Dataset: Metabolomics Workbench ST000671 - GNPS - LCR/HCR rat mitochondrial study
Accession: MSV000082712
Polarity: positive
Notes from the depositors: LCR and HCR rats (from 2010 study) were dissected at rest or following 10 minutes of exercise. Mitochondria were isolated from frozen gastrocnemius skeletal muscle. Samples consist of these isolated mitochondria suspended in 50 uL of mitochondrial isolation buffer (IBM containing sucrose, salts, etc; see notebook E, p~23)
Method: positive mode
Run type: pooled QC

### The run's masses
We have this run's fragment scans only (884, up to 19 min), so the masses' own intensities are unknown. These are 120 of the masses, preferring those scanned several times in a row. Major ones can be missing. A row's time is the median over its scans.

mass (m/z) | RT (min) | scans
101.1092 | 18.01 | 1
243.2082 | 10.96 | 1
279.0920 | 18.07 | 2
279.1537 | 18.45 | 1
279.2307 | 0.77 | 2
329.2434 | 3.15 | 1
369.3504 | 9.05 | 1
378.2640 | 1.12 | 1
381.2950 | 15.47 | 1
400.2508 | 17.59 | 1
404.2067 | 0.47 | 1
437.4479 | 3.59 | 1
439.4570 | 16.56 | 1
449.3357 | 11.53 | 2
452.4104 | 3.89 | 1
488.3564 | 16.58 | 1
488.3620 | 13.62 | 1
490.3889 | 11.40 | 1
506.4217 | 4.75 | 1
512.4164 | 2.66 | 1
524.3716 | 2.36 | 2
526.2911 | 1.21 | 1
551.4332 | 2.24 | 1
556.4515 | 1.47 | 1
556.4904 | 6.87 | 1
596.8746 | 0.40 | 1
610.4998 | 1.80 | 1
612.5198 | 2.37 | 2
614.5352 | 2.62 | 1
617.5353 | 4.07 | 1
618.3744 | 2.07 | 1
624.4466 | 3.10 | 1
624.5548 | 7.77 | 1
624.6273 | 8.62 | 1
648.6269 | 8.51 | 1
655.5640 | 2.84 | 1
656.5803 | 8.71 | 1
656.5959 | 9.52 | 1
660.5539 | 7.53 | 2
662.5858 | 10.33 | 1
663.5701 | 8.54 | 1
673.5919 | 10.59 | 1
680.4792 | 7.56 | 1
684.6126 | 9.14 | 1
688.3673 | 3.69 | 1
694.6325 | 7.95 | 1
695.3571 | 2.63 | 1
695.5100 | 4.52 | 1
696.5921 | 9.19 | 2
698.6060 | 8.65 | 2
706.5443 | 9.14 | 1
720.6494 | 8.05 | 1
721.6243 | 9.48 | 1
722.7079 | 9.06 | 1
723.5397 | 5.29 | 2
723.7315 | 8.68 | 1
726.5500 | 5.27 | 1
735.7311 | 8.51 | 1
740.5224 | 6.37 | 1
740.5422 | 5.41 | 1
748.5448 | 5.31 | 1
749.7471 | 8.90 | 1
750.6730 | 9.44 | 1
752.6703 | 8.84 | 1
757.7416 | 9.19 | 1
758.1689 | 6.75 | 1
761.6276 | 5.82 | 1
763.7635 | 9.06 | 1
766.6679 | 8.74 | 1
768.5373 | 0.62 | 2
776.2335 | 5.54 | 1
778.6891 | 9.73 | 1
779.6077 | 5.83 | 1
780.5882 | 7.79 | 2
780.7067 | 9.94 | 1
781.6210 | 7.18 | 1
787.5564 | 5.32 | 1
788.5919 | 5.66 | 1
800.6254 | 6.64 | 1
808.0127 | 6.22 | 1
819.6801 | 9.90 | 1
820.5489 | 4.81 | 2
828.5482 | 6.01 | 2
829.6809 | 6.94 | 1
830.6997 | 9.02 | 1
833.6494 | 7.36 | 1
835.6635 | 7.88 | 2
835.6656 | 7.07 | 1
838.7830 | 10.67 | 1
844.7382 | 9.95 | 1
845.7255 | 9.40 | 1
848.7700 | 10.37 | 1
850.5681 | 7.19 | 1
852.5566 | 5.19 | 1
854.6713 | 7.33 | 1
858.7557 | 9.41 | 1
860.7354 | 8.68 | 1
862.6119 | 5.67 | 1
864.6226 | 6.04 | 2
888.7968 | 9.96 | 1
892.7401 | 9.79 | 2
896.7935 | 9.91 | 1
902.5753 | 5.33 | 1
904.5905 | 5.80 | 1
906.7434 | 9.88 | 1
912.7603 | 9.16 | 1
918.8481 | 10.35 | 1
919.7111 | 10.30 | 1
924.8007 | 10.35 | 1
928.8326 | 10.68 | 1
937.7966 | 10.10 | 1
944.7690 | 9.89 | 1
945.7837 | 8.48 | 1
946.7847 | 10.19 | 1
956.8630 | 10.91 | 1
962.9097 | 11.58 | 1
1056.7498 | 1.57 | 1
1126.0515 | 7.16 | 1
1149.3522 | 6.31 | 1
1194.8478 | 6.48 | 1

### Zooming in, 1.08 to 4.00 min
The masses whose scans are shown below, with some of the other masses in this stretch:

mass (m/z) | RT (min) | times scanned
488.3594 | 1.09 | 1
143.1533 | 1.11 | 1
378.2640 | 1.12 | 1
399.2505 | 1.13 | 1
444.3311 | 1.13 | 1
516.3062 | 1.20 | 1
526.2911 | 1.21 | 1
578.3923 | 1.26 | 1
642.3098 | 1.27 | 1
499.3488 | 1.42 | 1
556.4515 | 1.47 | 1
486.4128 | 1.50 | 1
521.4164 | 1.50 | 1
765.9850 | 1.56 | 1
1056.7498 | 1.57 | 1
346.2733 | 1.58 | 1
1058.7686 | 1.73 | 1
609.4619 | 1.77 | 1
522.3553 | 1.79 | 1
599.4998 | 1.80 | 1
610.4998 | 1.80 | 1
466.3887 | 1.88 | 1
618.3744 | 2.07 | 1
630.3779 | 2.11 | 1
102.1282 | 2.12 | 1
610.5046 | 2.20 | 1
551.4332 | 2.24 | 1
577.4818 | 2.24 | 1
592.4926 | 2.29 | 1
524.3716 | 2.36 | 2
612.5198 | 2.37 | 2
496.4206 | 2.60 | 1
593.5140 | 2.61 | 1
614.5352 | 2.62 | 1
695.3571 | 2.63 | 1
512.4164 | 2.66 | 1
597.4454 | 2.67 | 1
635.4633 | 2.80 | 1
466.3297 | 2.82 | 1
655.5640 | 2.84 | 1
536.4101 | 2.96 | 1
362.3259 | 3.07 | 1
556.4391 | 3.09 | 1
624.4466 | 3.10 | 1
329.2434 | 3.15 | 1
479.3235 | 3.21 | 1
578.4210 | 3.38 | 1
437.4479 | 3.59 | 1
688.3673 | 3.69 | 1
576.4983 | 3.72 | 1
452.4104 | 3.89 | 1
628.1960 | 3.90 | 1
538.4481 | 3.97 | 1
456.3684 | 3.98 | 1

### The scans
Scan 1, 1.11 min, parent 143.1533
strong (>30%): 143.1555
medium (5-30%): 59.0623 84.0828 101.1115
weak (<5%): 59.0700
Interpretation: Tentative composition C8H19N2+. This scan alone may not settle the call.

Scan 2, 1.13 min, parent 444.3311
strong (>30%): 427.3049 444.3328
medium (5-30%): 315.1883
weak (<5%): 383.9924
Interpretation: [M+NH4]+ of C24H42O6; best candidate, uncertain: CC(C)(C)CC(C)(C)c1ccc(OCCOCCOCCOCCOCCO)cc1. Estimated probability 0.67. Likely class: Benzene and substituted derivatives. This scan alone may not settle the call.
Peaks:
  427.3049: C24H43O6+ (loss of NH3)
  444.3328: C24H46NO6+ (precursor)
Structure candidates for C24H42O6 [M+NH4]+, most likely first:
  CC(C)(C)CC(C)(C)c1ccc(OCCOCCOCCOCCOCCO)cc1, p=67%
  CCCCCC(C)(C)c1ccc(OCCOCCOCCOCCOCCO)cc1, p=4%
  something else, p=29%

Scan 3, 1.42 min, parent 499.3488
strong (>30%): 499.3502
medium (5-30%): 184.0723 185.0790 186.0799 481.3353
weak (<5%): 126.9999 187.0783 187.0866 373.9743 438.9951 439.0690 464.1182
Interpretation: Candidate ion formulas, none certain: C28H48N2NaO4+ 0.14.

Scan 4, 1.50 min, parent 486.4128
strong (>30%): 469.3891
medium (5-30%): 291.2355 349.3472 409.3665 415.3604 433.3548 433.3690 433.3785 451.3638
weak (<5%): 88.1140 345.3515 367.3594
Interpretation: Precursor loses NH3 to 469.3891. Candidate ion formulas, none certain: C28H56NO5+ 0.80. Top candidate: [M+NH4]+ of C28H52O5. Assuming C28H56NO5+: assigned product ions: 469.3891 C28H53O5+, 433.3690 C28H49O3+, 415.3604 C28H47O2+, 367.3594 C24H47O2+, 349.3472 C24H45O+, 345.3515 C25H45+.

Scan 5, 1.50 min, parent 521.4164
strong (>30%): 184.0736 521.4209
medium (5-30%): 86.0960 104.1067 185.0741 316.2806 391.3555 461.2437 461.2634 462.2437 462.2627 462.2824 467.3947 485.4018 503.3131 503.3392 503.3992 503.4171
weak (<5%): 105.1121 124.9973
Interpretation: By mass alone: 104.1067 C5H14NO+, 86.0960 C5H12N+.

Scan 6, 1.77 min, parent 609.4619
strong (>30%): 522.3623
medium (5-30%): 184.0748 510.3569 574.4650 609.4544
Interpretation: Candidate ion formulas, none certain: C38H61N2O4+ 0.17.

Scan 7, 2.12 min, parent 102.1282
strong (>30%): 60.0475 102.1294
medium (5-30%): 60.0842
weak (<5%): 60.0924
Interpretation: Tentative composition C6H16N+. This scan alone may not settle the call.

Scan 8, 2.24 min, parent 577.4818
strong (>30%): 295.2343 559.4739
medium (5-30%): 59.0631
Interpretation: Tentative composition C36H65O5+. Estimated probability 0.84.
Peaks:
  559.4739: C36H63O4+ (loss of H2O)
Structure candidates for C36H64O5 [M+H]+, most likely first:
  CC1CC(C)(C)C2CCC3(C)C(CCC4C5(C)CCC(C(C)C(O)CC(O)C(O)C(O)CO)C5CCC43C)C2(C)C1, p=11%
  something else, p=89%

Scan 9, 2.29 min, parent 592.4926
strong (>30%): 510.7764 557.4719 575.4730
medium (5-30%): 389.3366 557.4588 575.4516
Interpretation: Tentative composition C36H66NO5+. This ion alone may not settle the call.

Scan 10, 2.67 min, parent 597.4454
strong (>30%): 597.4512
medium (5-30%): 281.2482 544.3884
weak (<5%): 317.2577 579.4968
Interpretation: Tentative composition C36H62NaO5+. This ion alone may not settle the call.

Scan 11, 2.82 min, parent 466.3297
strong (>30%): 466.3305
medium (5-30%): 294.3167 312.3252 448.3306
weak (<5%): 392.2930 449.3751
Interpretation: C23H49NO6P+; most likely C23H48NO6P as [M+H]+. No structure assigned. This scan alone may not settle the call. Estimated probability 0.78.
Peaks:
  294.3167: C20H40N+
  392.2930: C20H43NO4P+ (loss of C3H6O2)
  466.3305: C23H49NO6P+ (precursor)

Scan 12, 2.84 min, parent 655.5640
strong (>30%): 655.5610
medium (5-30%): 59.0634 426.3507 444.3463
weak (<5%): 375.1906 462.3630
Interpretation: Tentative composition C38H75N2O6+. This ion alone may not settle the call.

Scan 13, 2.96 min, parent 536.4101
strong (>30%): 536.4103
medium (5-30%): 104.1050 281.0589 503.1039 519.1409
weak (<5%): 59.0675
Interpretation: Likely siloxane background ion. This scan alone may not settle the call. Estimated probability 0.93.

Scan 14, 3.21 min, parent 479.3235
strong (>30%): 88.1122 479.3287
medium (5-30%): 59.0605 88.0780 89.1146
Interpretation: By mass alone: 88.1122 C5H14N+, 59.0605 C2H7N2+.

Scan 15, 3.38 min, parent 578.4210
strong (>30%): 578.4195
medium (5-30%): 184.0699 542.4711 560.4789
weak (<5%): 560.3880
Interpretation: Tentative composition C30H61NO7P+. This scan alone may not settle the call.

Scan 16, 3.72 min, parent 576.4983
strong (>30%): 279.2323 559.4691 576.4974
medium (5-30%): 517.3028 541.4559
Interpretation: Tentative composition C36H66NO4+. This scan alone may not settle the call.

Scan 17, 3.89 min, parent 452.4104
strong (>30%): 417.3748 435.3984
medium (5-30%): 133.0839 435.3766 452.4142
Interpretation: Tentative composition C28H54NO3+. Estimated probability 0.55.
Peaks:
  417.3748: C28H49O2+ (loss of H2O + NH3)
  452.4142: C28H54NO3+ (precursor)

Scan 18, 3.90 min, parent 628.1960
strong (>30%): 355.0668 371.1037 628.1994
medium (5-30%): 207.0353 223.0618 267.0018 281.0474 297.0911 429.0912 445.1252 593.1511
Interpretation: Likely siloxane background ion. Estimated probability 0.95.

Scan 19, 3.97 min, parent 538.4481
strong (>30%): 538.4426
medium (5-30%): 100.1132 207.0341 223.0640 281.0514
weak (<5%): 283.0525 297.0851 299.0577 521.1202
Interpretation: Likely siloxane background ion. Estimated probability 0.95.

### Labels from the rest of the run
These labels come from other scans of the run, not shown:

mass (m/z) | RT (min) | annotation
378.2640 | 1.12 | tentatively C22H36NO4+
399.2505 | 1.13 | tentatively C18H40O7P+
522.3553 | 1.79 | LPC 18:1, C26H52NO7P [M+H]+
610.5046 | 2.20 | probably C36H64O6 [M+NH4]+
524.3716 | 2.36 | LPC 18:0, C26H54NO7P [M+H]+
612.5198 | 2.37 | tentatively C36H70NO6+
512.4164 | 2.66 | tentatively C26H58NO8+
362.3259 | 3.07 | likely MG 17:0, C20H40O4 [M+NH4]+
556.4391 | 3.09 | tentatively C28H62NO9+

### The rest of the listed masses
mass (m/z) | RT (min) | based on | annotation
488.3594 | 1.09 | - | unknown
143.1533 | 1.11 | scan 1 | tentatively C8H19N2+
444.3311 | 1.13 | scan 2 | tentatively CC(C)(C)CC(C)(C)c1ccc(OCCOCCOCCOCCOCCO)cc1, C24H42O6 [M+NH4]+, usually a lab contaminant
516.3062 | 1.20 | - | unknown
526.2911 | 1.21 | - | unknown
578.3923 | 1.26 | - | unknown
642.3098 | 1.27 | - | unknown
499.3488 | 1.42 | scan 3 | unknown
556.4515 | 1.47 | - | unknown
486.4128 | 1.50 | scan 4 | unknown
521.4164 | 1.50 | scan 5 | unknown
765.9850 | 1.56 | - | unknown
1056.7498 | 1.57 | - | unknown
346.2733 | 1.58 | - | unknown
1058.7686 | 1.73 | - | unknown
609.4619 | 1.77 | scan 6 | unknown
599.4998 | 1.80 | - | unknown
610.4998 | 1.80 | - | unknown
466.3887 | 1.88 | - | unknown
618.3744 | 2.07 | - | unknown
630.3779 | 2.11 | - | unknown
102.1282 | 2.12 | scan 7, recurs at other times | tentatively C6H16N+ (perhaps background, or a peak's tail)
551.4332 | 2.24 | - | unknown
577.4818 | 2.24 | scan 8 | tentatively C36H65O5+
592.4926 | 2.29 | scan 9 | tentatively C36H66NO5+
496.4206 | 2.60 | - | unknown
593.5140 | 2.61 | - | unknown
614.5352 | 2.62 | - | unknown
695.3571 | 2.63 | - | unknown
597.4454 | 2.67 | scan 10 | tentatively C36H62NaO5+
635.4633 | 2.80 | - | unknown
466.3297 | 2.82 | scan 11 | probably C23H48NO6P [M+H]+
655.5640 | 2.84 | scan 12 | tentatively C38H75N2O6+
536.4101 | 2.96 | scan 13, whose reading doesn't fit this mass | unknown
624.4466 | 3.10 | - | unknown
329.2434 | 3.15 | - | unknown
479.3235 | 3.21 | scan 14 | unknown
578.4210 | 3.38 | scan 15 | tentatively C30H61NO7P+
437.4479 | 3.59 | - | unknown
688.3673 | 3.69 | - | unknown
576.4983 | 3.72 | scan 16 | tentatively C36H66NO4+
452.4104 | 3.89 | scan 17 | tentatively C28H54NO3+
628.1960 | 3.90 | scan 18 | probably a siloxane background ion
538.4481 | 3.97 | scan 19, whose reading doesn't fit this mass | unknown
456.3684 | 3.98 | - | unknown